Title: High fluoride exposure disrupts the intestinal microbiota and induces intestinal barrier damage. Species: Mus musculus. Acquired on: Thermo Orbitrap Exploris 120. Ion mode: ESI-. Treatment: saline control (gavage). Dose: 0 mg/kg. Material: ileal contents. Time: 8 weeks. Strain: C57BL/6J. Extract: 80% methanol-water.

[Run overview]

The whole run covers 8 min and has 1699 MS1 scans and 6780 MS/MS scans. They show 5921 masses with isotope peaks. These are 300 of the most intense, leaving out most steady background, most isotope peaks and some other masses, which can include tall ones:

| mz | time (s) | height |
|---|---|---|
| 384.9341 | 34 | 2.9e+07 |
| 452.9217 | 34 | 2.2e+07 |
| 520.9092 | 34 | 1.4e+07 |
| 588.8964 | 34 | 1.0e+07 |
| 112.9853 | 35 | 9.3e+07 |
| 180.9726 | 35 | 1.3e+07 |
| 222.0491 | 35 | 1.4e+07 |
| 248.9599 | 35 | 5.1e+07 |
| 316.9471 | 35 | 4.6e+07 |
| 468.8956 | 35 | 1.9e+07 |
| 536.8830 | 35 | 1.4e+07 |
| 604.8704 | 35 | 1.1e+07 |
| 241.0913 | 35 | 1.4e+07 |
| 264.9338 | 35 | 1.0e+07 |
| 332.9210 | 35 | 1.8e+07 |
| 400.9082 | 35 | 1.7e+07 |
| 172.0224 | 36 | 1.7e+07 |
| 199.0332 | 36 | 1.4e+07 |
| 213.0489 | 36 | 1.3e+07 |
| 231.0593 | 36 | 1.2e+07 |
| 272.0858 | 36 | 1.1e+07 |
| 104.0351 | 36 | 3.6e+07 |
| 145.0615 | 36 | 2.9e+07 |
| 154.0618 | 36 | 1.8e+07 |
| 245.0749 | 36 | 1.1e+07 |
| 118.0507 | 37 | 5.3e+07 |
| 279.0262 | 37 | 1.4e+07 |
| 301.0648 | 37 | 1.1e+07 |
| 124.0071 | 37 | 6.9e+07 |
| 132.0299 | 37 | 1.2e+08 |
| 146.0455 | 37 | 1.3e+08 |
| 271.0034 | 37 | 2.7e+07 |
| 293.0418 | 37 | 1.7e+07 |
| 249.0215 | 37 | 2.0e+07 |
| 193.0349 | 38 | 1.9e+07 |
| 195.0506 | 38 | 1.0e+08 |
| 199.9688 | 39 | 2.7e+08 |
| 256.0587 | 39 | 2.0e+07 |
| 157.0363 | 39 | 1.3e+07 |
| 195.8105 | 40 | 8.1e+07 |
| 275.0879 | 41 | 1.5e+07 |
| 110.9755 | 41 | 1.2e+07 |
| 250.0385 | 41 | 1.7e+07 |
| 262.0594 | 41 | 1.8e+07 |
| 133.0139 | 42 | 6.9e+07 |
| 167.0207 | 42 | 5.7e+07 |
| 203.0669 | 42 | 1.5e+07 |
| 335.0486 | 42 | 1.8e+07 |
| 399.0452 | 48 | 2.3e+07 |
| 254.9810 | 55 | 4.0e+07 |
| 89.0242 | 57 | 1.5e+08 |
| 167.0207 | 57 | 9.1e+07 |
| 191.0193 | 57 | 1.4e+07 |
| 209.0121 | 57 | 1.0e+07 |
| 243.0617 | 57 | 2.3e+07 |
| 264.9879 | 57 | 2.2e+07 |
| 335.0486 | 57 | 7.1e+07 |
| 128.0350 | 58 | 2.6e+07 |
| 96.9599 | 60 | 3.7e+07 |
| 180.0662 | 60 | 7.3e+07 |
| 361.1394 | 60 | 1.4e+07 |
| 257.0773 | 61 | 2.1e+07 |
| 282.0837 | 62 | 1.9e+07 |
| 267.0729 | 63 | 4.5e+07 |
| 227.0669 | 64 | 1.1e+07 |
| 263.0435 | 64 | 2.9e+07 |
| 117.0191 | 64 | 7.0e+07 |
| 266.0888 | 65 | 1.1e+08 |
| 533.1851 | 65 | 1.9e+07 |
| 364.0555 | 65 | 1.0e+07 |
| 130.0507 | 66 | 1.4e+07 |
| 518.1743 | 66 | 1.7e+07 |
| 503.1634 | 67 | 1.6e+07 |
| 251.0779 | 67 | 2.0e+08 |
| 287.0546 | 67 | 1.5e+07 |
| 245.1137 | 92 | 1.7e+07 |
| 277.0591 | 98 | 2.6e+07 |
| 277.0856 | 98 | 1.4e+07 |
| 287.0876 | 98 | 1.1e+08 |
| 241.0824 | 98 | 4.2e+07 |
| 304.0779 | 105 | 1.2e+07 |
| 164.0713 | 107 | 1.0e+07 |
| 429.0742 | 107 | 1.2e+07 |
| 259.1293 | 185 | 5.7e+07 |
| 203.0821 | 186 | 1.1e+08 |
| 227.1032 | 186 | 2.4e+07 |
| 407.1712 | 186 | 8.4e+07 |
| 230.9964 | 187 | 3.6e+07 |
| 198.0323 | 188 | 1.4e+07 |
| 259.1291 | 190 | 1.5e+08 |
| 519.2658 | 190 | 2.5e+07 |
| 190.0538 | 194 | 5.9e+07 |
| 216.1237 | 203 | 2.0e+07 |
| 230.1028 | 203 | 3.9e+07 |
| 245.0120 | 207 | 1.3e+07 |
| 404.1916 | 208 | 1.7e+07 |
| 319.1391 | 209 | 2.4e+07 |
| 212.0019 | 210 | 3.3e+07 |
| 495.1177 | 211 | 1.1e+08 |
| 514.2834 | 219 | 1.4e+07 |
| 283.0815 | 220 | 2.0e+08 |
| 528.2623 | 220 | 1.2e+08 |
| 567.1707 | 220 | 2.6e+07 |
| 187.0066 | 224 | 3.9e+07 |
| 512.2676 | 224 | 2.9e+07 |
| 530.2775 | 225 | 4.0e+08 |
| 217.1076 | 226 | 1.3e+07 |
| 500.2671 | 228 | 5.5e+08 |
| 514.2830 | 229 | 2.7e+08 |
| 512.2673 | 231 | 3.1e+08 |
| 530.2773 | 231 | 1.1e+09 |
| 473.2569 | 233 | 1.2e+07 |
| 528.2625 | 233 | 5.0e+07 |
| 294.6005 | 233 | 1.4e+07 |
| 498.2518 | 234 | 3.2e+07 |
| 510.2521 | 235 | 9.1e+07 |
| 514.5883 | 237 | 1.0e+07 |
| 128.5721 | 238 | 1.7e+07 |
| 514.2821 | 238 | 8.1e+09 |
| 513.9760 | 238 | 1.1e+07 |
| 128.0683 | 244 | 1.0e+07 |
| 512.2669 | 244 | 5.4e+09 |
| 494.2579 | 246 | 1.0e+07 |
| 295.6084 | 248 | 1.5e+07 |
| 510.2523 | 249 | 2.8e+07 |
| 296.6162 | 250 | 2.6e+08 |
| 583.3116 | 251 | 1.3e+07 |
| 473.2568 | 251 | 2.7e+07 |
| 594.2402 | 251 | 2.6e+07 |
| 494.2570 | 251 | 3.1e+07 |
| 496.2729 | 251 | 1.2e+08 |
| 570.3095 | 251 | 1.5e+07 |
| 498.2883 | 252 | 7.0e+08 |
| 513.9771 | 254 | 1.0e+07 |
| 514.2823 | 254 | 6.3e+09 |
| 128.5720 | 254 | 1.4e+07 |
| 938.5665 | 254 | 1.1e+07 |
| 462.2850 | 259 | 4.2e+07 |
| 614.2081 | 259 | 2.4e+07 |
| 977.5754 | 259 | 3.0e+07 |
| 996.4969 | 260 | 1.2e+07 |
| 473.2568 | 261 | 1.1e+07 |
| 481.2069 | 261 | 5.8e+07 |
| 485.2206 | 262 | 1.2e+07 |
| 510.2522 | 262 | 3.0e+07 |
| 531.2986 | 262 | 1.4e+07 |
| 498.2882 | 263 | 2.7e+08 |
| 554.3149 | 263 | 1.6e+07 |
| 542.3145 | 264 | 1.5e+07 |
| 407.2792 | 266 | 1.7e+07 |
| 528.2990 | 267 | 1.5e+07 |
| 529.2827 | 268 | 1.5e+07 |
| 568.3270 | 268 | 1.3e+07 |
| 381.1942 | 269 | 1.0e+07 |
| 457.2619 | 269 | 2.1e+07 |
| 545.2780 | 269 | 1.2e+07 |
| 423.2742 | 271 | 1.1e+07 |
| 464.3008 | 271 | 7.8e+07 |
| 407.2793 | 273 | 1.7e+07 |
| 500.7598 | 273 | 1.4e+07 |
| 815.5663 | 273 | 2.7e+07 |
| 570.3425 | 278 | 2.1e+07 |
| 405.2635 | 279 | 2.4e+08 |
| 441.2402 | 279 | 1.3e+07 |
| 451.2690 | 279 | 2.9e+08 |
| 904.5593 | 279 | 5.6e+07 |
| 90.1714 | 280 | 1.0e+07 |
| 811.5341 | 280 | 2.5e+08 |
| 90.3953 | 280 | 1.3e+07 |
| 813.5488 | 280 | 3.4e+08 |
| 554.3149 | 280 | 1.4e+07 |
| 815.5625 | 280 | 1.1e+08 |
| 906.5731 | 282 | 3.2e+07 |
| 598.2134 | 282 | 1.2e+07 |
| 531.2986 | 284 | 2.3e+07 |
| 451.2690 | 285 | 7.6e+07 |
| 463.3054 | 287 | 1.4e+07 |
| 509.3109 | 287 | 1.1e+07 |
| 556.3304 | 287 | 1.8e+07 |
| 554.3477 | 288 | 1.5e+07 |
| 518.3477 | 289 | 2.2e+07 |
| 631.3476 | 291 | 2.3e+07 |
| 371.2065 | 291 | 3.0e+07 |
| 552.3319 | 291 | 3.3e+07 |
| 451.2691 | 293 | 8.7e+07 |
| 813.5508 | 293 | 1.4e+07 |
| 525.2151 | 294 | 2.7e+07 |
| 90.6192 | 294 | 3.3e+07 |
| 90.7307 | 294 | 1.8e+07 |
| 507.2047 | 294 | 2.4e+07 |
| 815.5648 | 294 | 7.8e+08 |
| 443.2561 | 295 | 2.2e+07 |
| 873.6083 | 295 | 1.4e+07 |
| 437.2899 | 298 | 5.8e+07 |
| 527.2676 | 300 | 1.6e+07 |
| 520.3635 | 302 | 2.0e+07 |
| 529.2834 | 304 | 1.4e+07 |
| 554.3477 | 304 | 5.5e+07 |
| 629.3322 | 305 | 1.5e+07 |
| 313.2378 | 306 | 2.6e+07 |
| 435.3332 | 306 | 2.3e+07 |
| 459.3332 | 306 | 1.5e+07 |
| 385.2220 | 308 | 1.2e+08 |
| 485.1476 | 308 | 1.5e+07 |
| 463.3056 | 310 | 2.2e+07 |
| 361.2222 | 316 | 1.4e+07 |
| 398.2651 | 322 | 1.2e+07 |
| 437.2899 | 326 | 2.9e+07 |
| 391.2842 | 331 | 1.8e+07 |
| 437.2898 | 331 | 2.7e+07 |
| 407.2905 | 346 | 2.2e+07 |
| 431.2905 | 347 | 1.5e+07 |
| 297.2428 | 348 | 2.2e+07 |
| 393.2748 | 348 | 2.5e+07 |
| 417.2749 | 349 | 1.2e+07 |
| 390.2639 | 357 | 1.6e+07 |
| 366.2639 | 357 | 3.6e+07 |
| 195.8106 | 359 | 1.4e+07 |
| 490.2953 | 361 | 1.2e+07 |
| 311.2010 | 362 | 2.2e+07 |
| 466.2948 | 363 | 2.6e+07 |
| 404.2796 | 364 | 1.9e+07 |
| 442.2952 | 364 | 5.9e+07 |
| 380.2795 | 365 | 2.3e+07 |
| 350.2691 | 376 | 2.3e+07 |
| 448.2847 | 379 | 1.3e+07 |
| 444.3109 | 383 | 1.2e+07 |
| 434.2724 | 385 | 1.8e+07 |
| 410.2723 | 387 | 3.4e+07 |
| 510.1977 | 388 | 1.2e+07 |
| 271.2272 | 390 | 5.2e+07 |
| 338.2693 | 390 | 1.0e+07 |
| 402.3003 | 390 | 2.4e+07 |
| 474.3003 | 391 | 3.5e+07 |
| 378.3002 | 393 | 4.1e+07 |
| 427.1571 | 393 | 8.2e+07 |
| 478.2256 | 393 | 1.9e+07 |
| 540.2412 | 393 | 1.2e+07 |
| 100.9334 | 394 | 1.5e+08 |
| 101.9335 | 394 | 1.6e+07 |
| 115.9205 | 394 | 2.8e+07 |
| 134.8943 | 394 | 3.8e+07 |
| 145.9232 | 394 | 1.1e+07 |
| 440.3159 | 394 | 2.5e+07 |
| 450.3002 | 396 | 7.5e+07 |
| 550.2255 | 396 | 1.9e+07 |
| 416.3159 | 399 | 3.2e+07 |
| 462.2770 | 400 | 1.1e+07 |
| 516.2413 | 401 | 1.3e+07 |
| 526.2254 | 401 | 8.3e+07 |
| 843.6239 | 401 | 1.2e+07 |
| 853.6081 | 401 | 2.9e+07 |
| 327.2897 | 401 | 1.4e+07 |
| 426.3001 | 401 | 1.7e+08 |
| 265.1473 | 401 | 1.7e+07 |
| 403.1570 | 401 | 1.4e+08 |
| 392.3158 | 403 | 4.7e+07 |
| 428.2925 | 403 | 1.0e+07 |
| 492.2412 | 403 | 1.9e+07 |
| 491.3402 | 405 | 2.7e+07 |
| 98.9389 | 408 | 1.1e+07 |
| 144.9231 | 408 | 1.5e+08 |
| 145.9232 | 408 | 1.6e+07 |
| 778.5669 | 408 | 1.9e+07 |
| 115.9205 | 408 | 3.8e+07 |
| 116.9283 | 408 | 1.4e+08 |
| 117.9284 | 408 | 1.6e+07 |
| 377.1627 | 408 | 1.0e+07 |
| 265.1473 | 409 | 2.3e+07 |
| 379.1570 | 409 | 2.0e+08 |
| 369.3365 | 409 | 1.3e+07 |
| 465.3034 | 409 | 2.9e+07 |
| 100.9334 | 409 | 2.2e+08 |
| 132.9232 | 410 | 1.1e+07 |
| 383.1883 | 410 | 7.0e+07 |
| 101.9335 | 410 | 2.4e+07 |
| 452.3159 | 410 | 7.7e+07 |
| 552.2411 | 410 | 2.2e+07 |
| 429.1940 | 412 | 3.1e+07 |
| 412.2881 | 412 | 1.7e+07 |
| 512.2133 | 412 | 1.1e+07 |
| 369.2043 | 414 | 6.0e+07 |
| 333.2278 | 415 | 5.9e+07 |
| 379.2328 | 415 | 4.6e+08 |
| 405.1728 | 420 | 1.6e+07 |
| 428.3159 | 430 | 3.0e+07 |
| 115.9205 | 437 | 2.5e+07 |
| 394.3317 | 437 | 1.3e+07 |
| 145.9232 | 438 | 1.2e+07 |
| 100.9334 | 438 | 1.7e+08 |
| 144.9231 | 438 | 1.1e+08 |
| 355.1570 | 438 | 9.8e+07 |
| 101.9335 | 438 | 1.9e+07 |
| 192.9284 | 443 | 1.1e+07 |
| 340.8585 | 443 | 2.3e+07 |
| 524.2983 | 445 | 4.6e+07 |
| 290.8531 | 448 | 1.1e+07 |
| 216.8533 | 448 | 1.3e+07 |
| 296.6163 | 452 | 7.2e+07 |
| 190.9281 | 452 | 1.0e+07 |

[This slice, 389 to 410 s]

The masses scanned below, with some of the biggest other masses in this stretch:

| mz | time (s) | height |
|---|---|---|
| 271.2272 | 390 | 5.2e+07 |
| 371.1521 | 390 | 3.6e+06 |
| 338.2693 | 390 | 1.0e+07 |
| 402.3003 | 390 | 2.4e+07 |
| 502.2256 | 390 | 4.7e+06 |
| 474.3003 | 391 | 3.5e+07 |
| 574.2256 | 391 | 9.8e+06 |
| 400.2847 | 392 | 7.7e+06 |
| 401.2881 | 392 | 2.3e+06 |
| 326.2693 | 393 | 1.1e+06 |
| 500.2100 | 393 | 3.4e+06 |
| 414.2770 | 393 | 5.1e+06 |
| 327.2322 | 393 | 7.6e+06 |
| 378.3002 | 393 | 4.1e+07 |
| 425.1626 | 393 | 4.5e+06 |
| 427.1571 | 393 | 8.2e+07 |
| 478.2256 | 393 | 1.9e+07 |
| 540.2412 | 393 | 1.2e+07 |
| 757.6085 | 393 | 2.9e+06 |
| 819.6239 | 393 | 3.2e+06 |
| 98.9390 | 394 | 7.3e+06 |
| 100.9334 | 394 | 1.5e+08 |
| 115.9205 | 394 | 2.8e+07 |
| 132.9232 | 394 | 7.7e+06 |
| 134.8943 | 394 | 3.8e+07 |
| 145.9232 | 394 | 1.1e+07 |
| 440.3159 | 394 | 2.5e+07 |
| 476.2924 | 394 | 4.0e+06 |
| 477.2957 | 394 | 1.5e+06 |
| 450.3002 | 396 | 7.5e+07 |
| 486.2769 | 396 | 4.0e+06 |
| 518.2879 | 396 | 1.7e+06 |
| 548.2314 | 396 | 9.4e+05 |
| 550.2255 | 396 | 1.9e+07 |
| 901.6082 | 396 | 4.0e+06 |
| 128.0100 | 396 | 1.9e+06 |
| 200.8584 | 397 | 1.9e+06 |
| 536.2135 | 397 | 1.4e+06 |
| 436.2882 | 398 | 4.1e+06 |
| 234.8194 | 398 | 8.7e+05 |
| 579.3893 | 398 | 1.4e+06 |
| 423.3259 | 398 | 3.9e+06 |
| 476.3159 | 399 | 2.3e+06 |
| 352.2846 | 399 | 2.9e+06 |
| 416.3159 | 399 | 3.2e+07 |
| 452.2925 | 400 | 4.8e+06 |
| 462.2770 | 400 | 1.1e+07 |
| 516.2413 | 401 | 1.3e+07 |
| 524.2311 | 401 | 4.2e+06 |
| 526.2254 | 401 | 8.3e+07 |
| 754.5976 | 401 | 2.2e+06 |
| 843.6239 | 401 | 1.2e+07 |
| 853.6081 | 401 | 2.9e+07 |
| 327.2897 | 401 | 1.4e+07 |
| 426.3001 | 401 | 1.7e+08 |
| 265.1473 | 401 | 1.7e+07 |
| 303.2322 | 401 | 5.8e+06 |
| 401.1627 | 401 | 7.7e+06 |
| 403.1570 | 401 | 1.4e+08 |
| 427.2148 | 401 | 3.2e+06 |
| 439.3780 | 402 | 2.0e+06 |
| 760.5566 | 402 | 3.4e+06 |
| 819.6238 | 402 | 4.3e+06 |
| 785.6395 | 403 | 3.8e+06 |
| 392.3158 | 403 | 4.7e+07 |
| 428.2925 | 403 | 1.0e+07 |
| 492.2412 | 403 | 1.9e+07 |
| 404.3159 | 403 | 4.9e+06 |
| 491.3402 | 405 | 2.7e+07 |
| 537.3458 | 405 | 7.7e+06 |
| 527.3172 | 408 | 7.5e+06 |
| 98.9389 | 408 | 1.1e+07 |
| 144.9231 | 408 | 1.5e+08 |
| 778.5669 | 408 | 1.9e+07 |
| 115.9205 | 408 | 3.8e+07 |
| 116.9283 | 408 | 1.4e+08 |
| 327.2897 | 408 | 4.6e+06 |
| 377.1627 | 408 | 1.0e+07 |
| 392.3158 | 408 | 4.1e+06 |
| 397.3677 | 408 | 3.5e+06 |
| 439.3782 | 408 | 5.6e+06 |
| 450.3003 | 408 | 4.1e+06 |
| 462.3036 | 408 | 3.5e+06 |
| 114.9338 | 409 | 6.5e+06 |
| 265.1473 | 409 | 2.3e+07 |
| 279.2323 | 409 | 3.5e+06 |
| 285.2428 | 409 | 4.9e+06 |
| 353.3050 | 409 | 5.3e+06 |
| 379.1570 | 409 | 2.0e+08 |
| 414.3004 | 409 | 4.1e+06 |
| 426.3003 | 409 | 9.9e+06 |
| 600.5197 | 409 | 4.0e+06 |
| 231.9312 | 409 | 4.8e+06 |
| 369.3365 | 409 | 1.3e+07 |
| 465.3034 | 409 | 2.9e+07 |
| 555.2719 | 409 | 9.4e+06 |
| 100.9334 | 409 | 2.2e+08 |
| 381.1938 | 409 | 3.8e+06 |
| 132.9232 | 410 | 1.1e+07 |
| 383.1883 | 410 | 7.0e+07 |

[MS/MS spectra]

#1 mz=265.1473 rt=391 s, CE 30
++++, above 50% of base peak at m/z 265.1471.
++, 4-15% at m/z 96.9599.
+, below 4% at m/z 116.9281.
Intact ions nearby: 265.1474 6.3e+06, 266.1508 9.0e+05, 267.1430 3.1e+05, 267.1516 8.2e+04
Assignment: Dodecyl sulfate, CCCCCCCCCCCCOS(=O)(=O)O or a close isomer (C12H26O4S, [M-H]-). (p = 0.91).
Fragment ions:
- 265.1471: C12H25O4S- precursor
- 96.9599: HO4S-

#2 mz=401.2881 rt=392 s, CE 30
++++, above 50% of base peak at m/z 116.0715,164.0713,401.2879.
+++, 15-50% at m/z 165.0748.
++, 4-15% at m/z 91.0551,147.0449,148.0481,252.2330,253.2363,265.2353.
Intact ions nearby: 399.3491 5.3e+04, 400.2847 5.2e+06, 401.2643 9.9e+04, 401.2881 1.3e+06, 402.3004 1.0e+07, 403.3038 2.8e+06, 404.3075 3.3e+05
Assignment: A weak lead: FA 16:1 amide of phenylalanine, C25H39NO3, [M-H]-. What was isolated is the M+1 isotope of that ion. (p = 0.52)

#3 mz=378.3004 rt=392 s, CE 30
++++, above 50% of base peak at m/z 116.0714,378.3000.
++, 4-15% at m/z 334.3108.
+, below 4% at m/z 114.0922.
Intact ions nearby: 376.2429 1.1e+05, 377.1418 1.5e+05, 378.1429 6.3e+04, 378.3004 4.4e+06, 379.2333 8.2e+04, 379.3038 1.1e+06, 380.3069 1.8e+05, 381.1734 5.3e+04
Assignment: A weak lead: FA 18:2 amide of valine, C23H41NO3, [M-H]-. (p = 0.60).
Fragment ions:
- 378.3000: C23H40NO3- precursor
- 334.3108: C22H40NO- loss of CO2
- 116.0714: C5H10NO2-

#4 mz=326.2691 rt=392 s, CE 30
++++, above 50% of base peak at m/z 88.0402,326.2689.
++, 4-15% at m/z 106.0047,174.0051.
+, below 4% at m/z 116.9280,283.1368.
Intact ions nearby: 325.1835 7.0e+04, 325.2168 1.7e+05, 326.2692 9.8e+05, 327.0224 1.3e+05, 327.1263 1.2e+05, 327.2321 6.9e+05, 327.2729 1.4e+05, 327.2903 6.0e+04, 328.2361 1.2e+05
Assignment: [M-H]- of C19H37NO3; a weak lead is Ala-C16:0, CCCCCCCCCCCCCCCC(=O)NC(C)C(=O)O or something close to it. (p = 0.65).
Fragment ions:
- 326.2689: C19H36NO3- precursor
- 88.0402: C3H6NO2-
Chance of each structure for C19H37NO3 [M-H]-:
- Ala-C16:0, CCCCCCCCCCCCCCCC(=O)NC(C)C(=O)O, p=0.47
- 2-[hexadecanoyl(methyl)amino]acetic acid, CCCCCCCCCCCCCCCC(=O)N(C)CC(=O)O, p=0.05
- something else, p=0.48

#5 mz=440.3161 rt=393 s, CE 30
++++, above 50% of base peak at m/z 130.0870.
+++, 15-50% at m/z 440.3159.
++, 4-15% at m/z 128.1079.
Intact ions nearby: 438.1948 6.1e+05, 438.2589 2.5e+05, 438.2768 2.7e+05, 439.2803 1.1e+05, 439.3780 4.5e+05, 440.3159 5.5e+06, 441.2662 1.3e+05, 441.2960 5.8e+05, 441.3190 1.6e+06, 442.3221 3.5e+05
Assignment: C28H42NO3-; most likely C28H43NO3 as [M-H]-. No structure assigned. (p = 0.95).
Fragment ions:
- 440.3159: C28H42NO3- precursor
- 130.0870: C6H12NO2-
- 128.1079: C7H14NO-

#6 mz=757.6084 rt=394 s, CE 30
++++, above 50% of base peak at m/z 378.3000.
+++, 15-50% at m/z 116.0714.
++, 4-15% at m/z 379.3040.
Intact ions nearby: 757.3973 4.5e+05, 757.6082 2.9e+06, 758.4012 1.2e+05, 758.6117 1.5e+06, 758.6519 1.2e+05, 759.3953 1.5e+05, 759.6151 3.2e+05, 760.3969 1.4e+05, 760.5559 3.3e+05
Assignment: Elutes with scan 3, and the two masses fit one molecule, C23H41NO3, as [M-H]- there and [2M-H]- here. So this ion is probably C46H81N2O6-.
Fragment ions:
- 378.3000: C23H40NO3-
- 116.0714: C5H10NO2-

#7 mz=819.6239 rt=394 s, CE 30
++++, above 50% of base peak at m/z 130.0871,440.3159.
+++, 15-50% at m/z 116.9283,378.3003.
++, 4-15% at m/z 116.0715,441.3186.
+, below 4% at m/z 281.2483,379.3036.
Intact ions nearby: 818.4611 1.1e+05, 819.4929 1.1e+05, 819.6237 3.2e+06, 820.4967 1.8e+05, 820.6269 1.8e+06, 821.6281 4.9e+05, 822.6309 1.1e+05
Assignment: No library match. Formula: undetermined.

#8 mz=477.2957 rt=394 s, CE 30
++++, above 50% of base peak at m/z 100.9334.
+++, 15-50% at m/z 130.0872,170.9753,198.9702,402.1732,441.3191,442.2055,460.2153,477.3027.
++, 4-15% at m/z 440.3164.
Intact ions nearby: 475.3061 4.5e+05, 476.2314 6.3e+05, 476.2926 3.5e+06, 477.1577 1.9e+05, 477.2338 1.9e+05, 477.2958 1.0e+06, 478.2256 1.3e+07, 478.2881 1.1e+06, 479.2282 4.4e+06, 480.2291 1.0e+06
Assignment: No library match. Formula: undetermined. Neutral losses: HCl to 441.3191.

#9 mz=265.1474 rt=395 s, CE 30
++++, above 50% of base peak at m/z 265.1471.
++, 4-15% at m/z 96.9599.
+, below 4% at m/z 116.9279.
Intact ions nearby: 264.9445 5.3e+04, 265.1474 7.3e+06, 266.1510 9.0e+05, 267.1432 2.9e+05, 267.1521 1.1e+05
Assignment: Dodecyl sulfate, CCCCCCCCCCCCOS(=O)(=O)O or a close isomer (C12H26O4S, [M-H]-). (p = 0.91). Class: Organic sulfuric acids and derivatives.
Fragment ions:
- 265.1471: C12H25O4S- precursor
- 96.9599: HO4S-

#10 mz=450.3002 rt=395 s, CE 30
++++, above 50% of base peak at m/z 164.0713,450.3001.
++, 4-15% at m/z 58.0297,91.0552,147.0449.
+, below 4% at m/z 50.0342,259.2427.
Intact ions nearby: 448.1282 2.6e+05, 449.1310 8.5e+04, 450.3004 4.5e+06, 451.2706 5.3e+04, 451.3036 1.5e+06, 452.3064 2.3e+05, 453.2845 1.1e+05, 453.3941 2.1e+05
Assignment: The ion is C29H40NO3-. (p = 0.98).
Fragment ions:
- 450.3001: C29H40NO3- precursor
- 164.0713: C9H10NO2-
- 147.0449: C9H7O2-
- 91.0552: C7H7-
- 58.0297: C2H4NO-

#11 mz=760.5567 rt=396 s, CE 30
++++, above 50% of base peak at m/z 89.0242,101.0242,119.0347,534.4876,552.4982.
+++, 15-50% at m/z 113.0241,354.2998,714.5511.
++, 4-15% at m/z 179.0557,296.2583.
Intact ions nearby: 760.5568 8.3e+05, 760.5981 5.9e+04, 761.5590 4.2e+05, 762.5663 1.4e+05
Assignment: The ion is C41H78NO11-. (p = 0.99). Class: Sphingolipids.
Fragment ions:
- 714.5511: C40H76NO9- loss of CH2O2
- 552.4982: C34H66NO4-
- 534.4876: C34H64NO3-
- 354.2998: C21H40NO3-
- 296.2583: C18H34NO2-
- 179.0557: C6H11O6-
- 119.0347: C4H7O4-
- 113.0241: C5H5O3-
- 101.0242: C4H5O3-
- 89.0242: C3H5O3-

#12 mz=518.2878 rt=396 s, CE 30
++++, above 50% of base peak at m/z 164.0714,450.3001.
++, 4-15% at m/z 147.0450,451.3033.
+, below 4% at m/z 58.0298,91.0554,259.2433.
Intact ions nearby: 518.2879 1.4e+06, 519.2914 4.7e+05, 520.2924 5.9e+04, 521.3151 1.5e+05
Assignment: Comes out with scan 10, and together they fit one molecule, C29H41NO3, as [M-H]- there and [M-H+HCOONa]- here. So this ion is probably C30H41NNaO5-.
Fragment ions:
- 450.3001: C29H40NO3- loss of CHNaO2
- 164.0714: C9H10NO2-
- 147.0450: C9H7O2-

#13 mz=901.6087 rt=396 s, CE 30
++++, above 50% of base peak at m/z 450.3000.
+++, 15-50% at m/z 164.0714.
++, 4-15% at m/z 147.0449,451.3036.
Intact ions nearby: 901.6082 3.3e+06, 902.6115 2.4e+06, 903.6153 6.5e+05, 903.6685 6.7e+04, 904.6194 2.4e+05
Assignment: Appears at about the same time as scan 10, and the two masses fit one molecule, C29H41NO3, as [M-H]- there and [2M-H]- here. That would make the ion C58H81N2O6-.
Fragment ions:
- 450.3000: C29H40NO3-
- 164.0714: C9H10NO2-
- 147.0449: C9H7O2-

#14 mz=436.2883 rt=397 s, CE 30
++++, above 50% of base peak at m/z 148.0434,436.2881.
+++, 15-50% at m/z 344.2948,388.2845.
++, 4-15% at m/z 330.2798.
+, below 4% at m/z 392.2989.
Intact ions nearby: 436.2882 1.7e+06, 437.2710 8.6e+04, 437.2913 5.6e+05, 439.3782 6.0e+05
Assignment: C25H42NO3S-; most likely C25H43NO3S as [M-H]-. No structure assigned. (p = 0.96). Class: Carboxylic acids and derivatives.
Fragment ions:
- 436.2881: C25H42NO3S- precursor
- 388.2845: C24H38NO3- loss of CH4S
- 344.2948: C23H38NO- loss of C2H4O2S
- 330.2798: C22H36NO-
- 148.0434: C5H10NO2S-

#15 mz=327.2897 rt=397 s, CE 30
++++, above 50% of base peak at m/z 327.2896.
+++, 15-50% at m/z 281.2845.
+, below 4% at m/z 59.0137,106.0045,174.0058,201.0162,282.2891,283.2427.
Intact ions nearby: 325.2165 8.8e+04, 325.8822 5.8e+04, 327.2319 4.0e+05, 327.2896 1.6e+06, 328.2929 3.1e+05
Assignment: The ion is C20H39O3-. (p = 1.00).
Fragment ions:
- 327.2896: C20H39O3- precursor
- 281.2845: C19H37O- loss of CH2O2
- 59.0137: C2H3O2-

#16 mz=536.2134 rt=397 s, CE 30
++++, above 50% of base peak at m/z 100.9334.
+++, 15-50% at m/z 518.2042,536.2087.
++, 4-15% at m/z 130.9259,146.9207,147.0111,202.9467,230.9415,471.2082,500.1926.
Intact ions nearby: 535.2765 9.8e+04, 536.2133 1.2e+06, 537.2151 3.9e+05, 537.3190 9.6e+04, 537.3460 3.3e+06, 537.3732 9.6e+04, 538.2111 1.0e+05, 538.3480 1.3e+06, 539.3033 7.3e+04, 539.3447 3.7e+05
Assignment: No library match. Formula: undetermined. Neutral losses: 2 H2O to 500.1926.

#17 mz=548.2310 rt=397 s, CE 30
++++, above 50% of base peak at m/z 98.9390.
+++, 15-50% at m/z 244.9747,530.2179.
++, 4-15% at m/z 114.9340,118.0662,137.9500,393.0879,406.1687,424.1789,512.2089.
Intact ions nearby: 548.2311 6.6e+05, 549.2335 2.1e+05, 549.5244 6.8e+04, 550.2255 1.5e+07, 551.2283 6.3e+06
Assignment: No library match. Formula: undetermined. Neutral losses: 2 H2O to 512.2089.

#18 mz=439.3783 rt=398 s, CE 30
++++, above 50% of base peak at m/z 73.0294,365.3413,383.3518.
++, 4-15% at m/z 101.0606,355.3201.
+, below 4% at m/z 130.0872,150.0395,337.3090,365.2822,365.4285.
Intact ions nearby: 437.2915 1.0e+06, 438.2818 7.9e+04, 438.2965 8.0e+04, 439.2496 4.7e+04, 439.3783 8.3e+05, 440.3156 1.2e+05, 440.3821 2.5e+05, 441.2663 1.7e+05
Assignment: The ion is C27H51O4-. (p = 1.00). Class: Fatty Acyls.
Fragment ions:
- 383.3518: C24H47O3- loss of C3H4O
- 365.3413: C24H45O2- loss of C3H6O2
- 355.3201: C22H43O3- loss of C5H8O
- 101.0606: C5H9O2-
- 73.0294: C3H5O2-

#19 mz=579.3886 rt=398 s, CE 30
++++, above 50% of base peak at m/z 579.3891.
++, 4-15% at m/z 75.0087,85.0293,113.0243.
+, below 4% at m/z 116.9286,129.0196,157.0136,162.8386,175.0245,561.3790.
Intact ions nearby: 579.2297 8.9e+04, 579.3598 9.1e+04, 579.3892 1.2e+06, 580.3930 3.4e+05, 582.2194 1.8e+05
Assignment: C33H55O8-; most likely C33H56O8 as [M-H]-. No structure assigned. (p = 0.97). Class: Steroids and steroid derivatives.
Fragment ions:
- 579.3891: C33H55O8- precursor
- 561.3790: C33H53O7- loss of H2O
- 175.0245: C6H7O6-
- 157.0136: C6H5O5-
- 129.0196: C5H5O4-
- 113.0243: C5H5O3-
- 85.0293: C4H5O2-
- 75.0087: C2H3O3-

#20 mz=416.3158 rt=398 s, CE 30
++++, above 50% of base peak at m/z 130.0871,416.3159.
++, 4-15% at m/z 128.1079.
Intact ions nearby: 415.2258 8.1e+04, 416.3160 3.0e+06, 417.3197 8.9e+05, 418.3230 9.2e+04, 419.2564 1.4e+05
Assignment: A weak lead: FA 20:4 amide of norleucine, C26H43NO3, [M-H]-. (p = 0.50).
Fragment ions:
- 416.3159: C26H42NO3- precursor
- 130.0871: C6H12NO2-
- 128.1079: C7H14NO-

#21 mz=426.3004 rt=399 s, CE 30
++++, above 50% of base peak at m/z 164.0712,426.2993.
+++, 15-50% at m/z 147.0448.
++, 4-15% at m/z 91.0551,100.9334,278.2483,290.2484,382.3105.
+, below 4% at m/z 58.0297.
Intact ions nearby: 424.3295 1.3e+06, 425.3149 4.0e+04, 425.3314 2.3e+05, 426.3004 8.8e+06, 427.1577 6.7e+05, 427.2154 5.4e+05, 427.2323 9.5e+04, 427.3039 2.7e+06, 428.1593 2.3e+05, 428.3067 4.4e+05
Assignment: The ion is C27H40NO3-. (p = 1.00). Class: Carboxylic acids and derivatives.
Fragment ions:
- 426.2993: C27H40NO3- precursor
- 382.3105: C26H40NO- loss of CO2
- 290.2484: C19H32NO-
- 278.2483: C18H32NO-
- 164.0712: C9H10NO2-
- 147.0448: C9H7O2-
- 91.0551: C7H7-

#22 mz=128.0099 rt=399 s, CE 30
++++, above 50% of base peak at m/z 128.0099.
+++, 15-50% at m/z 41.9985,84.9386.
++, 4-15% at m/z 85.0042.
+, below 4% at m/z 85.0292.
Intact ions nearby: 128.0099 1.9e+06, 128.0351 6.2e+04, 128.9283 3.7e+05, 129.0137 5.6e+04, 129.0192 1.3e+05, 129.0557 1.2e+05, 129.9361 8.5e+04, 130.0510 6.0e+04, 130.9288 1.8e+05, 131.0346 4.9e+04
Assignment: The ion is C3H2N3O3-. (p = 1.00).
Fragment ions:
- 128.0099: C3H2N3O3- precursor
- 85.0042: C2HN2O2- loss of HNCO
- 41.9985: CNO- loss of C2H2N2O2

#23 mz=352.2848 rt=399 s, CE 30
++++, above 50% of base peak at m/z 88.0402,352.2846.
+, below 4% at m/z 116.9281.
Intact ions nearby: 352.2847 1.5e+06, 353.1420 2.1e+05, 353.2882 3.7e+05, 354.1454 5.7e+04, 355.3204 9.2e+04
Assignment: C21H38NO3-; most likely C21H39NO3 as [M-H]-. No structure assigned. (p = 0.97). Class: Carboxylic acids and derivatives.
Fragment ions:
- 352.2846: C21H38NO3- precursor
- 88.0402: C3H6NO2-

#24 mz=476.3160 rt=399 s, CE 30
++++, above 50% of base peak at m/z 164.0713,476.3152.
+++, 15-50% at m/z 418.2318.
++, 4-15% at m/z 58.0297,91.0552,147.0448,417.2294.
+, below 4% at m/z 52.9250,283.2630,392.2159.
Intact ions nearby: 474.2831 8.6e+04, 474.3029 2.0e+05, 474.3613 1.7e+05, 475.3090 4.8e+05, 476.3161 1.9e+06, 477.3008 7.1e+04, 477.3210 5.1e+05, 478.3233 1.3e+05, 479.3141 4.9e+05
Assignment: C31H42NO3-; most likely C31H43NO3 as [M-H]-. No structure assigned. (p = 0.87). Class: Carboxylic acids and derivatives.
Fragment ions:
- 476.3152: C31H42NO3- precursor
- 164.0713: C9H10NO2-
- 147.0448: C9H7O2-
- 91.0552: C7H7-
- 58.0297: C2H4NO-

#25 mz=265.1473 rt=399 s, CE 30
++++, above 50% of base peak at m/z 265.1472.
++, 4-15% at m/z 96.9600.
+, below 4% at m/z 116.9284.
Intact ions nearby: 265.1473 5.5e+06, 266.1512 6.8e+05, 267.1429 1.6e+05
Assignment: Dodecyl sulfate, CCCCCCCCCCCCOS(=O)(=O)O or a close isomer (C12H26O4S, [M-H]-). (p = 0.91). Class: Organic sulfuric acids and derivatives.
Fragment ions:
- 265.1472: C12H25O4S- precursor
- 96.9600: HO4S-

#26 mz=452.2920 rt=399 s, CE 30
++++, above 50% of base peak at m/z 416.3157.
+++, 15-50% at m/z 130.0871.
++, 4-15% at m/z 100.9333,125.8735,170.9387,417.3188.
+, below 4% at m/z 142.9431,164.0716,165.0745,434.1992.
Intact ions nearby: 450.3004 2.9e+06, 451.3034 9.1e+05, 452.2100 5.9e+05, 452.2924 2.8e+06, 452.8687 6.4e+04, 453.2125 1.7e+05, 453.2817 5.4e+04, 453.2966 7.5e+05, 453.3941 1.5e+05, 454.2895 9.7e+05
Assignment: Comes out with scan 20, and the two masses fit one molecule, C26H43NO3, as [M-H]- there and [M+Cl]- here. A weak lead: FA 20:4 amide of leucine, C26H43NO3, [M+Cl]-. (p = 0.59).
Fragment ions:
- 416.3157: C26H42NO3- loss of HCl
- 130.0871: C6H12NO2-

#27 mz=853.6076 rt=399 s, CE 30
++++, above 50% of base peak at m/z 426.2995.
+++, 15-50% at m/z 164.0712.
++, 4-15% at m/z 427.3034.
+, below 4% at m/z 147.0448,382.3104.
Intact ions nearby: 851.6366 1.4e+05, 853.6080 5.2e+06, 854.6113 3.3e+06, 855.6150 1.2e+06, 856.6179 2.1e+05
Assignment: Appears at about the same time as scan 21, and together they fit one molecule, C27H41NO3, as [M-H]- there and [2M-H]- here. The ion is then C54H81N2O6-.
Fragment ions:
- 426.2995: C27H40NO3-
- 164.0712: C9H10NO2-

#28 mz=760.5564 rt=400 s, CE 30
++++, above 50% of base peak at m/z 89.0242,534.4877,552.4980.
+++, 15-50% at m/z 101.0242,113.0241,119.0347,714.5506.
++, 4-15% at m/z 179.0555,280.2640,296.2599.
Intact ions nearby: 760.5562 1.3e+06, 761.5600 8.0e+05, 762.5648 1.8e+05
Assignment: The ion is C41H78NO11-. (p = 0.99). Class: Sphingolipids.
Fragment ions:
- 714.5506: C40H76NO9- loss of CH2O2
- 552.4980: C34H66NO4-
- 534.4877: C34H64NO3-
- 280.2640: C18H34NO-
- 179.0555: C6H11O6-
- 119.0347: C4H7O4-
- 113.0241: C5H5O3-
- 101.0242: C4H5O3-
- 89.0242: C3H5O3-

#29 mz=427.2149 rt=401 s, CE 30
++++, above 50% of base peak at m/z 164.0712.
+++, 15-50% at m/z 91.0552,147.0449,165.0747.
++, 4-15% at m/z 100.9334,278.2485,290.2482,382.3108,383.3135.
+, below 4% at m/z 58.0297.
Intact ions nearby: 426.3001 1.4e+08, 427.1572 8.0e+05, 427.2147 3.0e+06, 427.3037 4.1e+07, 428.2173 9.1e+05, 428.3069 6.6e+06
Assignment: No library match. Ranked ion formulas (unconfirmed): C24H32N2O3P- 0.21. The spectrum may be mixed.

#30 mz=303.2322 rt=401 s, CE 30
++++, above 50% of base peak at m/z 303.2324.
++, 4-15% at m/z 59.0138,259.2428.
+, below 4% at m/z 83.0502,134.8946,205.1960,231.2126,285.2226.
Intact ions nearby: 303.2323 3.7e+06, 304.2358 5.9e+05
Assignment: C20H32O2, seen as [M-H]-: FA 20:4. Double-bond position and branching are not determined. Belongs to fatty acid.
Fragment ions:
- 303.2324: C20H31O2- precursor
- 285.2226: C20H29O- loss of H2O
- 259.2428: C19H31- loss of CO2
- 205.1960: C15H25- loss of C5H6O2
- 83.0502: C5H7O-
- 59.0138: C2H3O2-

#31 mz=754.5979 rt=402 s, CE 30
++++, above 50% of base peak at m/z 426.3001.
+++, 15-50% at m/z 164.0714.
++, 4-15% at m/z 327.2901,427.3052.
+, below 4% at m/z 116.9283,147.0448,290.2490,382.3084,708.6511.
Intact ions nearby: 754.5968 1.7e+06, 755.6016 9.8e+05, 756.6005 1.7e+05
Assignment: Formula only (level 4): ion C47H80NO6-; adduct uncertain.
Fragment ions:
- 426.3001: C27H40NO3-
- 327.2901: C20H39O3-
- 164.0714: C9H10NO2-

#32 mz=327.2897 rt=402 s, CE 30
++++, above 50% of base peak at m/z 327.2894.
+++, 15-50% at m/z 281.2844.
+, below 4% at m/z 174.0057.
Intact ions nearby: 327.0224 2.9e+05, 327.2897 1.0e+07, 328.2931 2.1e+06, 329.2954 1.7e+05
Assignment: The ion is C20H39O3-. (p = 1.00).
Fragment ions:
- 327.2894: C20H39O3- precursor
- 281.2844: C19H37O- loss of CH2O2

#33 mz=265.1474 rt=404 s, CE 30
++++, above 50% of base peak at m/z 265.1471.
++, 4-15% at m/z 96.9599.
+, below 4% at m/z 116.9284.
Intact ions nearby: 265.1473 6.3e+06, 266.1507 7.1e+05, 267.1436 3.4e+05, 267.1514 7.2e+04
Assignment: Dodecyl sulfate, CCCCCCCCCCCCOS(=O)(=O)O or a close isomer (C12H26O4S, [M-H]-). (p = 0.91).
Fragment ions:
- 265.1471: C12H25O4S- precursor
- 96.9599: HO4S-

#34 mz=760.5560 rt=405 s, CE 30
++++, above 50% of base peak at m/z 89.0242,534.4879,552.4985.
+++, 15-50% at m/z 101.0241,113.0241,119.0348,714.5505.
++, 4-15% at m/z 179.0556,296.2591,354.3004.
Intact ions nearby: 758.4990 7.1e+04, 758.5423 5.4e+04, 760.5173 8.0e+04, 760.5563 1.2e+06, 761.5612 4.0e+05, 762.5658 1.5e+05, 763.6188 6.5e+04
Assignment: The ion is C41H78NO11-. (p = 0.99).
Fragment ions:
- 714.5505: C40H76NO9- loss of CH2O2
- 552.4985: C34H66NO4-
- 534.4879: C34H64NO3-
- 354.3004: C21H40NO3-
- 296.2591: C18H34NO2-
- 179.0556: C6H11O6-
- 119.0348: C4H7O4-
- 113.0241: C5H5O3-
- 101.0241: C4H5O3-
- 89.0242: C3H5O3-

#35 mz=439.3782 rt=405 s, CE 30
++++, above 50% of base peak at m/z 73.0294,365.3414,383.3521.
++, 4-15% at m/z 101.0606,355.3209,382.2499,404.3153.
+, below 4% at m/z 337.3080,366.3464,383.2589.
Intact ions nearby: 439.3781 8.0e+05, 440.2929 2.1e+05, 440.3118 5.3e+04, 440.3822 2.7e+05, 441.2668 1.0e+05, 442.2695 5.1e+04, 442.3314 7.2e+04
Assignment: The ion is C27H51O4-. (p = 1.00). Class: Fatty Acyls.
Fragment ions:
- 383.3521: C24H47O3- loss of C3H4O
- 365.3414: C24H45O2- loss of C3H6O2
- 355.3209: C22H43O3- loss of C5H8O
- 101.0606: C5H9O2-
- 73.0294: C3H5O2-

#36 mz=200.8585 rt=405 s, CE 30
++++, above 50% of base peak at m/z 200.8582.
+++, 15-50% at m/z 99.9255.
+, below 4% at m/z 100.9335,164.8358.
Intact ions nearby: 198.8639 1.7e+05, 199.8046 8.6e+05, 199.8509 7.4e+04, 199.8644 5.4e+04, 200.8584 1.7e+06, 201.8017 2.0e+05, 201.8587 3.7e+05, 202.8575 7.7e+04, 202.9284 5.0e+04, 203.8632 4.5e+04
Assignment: Reads as inorganic or metal-containing ion. (p = 0.80)

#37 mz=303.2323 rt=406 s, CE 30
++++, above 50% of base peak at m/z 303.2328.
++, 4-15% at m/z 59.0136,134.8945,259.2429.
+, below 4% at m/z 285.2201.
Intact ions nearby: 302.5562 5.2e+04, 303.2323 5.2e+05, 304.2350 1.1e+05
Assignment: The ion is C20H31O2-.

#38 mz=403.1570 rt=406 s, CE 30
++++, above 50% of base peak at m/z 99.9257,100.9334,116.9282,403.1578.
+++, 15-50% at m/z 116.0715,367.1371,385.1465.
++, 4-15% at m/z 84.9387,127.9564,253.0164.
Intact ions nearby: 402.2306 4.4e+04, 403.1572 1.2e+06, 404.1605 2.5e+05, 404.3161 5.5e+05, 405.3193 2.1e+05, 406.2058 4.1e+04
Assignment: Likely iron adduct ion: FeC18H34NO3Cl-. (p = 0.53)

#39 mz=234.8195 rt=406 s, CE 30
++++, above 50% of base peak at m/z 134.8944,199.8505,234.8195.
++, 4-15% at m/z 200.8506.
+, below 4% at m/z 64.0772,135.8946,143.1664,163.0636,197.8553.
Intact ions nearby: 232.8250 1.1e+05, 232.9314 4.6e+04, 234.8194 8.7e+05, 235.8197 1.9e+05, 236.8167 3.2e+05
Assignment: Reads as inorganic or metal-containing ion. (p = 0.80)

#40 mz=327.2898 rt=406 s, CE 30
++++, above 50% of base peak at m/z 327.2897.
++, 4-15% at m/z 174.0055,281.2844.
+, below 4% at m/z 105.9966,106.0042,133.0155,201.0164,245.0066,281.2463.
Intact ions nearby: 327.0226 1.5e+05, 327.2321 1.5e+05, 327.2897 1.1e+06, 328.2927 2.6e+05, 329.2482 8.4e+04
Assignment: The ion is C20H39O3-. (p = 1.00).
Fragment ions:
- 327.2897: C20H39O3- precursor
- 281.2844: C19H37O- loss of CH2O2

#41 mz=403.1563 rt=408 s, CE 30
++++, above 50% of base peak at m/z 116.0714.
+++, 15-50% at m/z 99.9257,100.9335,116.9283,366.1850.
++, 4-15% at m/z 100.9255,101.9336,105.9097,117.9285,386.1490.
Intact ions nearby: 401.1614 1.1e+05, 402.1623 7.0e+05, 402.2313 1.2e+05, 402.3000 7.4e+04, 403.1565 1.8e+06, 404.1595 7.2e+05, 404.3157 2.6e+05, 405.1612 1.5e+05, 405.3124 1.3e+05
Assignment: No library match. Formula: undetermined.

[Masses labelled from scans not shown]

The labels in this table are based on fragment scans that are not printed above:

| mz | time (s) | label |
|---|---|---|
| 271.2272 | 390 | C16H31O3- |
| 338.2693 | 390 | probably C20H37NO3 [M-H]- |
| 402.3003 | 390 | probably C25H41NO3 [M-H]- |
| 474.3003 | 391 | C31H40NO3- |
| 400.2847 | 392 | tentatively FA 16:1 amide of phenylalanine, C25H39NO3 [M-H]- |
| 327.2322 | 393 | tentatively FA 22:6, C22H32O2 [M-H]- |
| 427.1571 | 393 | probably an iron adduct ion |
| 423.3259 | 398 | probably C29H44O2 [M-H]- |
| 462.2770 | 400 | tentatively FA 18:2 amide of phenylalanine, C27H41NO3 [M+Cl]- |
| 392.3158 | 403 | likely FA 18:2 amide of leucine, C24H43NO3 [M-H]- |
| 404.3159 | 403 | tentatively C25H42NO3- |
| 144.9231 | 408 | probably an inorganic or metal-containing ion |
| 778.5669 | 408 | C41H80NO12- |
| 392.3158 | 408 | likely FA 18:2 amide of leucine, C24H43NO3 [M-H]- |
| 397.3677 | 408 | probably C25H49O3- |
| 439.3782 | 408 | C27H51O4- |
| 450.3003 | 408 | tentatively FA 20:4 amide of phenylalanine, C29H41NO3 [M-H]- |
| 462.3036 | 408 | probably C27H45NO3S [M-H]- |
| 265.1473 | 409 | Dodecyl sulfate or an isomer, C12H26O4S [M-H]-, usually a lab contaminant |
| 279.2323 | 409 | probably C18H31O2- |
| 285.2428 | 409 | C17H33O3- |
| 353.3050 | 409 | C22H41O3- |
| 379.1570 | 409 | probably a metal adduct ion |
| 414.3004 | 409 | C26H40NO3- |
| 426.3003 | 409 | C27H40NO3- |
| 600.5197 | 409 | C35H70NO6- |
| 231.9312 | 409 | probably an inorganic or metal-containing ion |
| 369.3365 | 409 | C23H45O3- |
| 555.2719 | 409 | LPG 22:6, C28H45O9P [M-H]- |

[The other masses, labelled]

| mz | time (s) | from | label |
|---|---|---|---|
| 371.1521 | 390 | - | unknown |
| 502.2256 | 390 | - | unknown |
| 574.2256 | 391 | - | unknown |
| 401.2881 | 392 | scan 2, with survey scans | probably an isotope peak of 400.2847 |
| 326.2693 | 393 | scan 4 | tentatively Ala-C16:0 or an isomer, C19H37NO3 [M-H]- |
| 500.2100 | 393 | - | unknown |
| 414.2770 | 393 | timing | probably [M+Cl]- of the molecule that gives 378.3002 (tentatively FA 18:2 amide of valine) |
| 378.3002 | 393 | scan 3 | tentatively FA 18:2 amide of valine, C23H41NO3 [M-H]- |
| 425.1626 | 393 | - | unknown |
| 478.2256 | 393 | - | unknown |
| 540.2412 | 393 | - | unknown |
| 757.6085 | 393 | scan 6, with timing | probably [2M-H]- of the molecule that gives 378.3002 (tentatively FA 18:2 amide of valine) |
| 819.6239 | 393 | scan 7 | unknown |
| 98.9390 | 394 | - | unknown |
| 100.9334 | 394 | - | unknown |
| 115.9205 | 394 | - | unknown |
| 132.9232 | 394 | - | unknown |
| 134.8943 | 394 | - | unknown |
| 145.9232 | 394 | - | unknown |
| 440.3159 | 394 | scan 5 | probably C28H43NO3 [M-H]- |
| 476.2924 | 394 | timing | probably [M+Cl]- of the molecule that gives 440.3159 (C28H43NO3) |
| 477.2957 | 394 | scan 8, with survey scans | probably an isotope peak of 476.2924 |
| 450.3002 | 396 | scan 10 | C29H40NO3-, which with 486.2769, 518.2879 and 901.6082 fits [M-H]- of C29H41NO3 |
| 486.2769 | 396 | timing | probably [M+Cl]- of the molecule that gives 450.3002 (C29H41NO3) |
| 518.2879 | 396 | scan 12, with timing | probably [M-H+HCOONa]- of the molecule that gives 450.3002 (C29H41NO3) |
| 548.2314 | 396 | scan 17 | unknown |
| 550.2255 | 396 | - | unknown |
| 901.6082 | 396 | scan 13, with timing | probably [2M-H]- of the molecule that gives 450.3002 (C29H41NO3) |
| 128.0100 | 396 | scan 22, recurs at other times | C3H2N3O3- (perhaps background, or a peak's tail) |
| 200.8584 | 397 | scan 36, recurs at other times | probably an inorganic or metal-containing ion (perhaps background, or a peak's tail) |
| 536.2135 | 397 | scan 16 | unknown |
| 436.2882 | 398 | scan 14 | probably C25H43NO3S [M-H]- |
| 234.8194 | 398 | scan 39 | probably an inorganic or metal-containing ion |
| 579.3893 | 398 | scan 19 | probably C33H56O8 [M-H]- |
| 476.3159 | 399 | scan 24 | probably C31H43NO3 [M-H]- |
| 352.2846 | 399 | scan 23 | probably C21H39NO3 [M-H]- |
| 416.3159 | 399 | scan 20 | tentatively FA 20:4 amide of norleucine, C26H43NO3 [M-H]- |
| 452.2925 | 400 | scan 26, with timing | probably [M+Cl]- of the molecule that gives 416.3159 (tentatively FA 20:4 amide of norleucine) |
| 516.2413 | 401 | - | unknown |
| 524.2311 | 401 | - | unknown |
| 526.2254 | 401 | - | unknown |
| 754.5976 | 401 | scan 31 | C47H80NO6- |
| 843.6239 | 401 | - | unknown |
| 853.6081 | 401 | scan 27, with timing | probably [2M-H]- of the molecule that gives 462.2770 (tentatively FA 18:2 amide of phenylalanine) |
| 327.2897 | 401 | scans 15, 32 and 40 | C20H39O3- |
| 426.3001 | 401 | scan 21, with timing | probably [M-H]- of the molecule that gives 462.2770 (tentatively FA 18:2 amide of phenylalanine) |
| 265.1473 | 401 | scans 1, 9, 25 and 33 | Dodecyl sulfate or an isomer, C12H26O4S [M-H]-, usually a lab contaminant |
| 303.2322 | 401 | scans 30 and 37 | putatively FA 20:4, C20H32O2 [M-H]- |
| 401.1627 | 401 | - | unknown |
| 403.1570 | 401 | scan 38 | probably an iron adduct ion |
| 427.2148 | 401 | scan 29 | unknown |
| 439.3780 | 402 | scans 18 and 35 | C27H51O4- |
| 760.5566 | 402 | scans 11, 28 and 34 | C41H78NO11- |
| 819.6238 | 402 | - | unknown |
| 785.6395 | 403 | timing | probably [2M-H]- of the molecule that gives 392.3158 (likely FA 18:2 amide of leucine) |
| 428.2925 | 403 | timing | probably [M+Cl]- of the molecule that gives 392.3158 (likely FA 18:2 amide of leucine) |
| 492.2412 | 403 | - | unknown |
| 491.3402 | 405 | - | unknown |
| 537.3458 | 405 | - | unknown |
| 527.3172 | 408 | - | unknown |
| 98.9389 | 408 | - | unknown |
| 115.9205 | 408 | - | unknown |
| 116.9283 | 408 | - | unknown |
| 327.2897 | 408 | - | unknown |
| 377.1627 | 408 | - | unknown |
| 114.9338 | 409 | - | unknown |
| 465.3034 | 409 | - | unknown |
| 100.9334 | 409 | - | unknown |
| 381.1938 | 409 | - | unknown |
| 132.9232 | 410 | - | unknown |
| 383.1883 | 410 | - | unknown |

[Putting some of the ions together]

- At 393 s, 3 masses probably come from one molecule, tentatively FA 18:2 amide of valine (C23H41NO3): 378.3002 [M-H]-, 414.2770 [M+Cl]- and 757.6085 [2M-H]-.
- At 394 s, 2 masses probably come from one molecule, C28H43NO3: 440.3159 [M-H]- and 476.2924 [M+Cl]-.
- At 396 s, 4 masses probably come from one molecule, C29H41NO3: 450.3002 [M-H]-, 486.2769 [M+Cl]-, 518.2879 [M-H+HCOONa]- and 901.6082 [2M-H]-.
- At 399 s, 2 masses probably come from one molecule, tentatively FA 20:4 amide of norleucine (C26H43NO3): 416.3159 [M-H]- and 452.2925 [M+Cl]-.
- At 400 s, 3 masses probably come from one molecule, tentatively FA 18:2 amide of phenylalanine (C27H41NO3): 462.2770 [M+Cl]-, 426.3001 [M-H]- and 853.6081 [2M-H]-.
- At 403 s, 3 masses probably come from one molecule, likely FA 18:2 amide of leucine (C24H43NO3): 392.3158 [M-H]-, 428.2925 [M+Cl]- and 785.6395 [2M-H]-.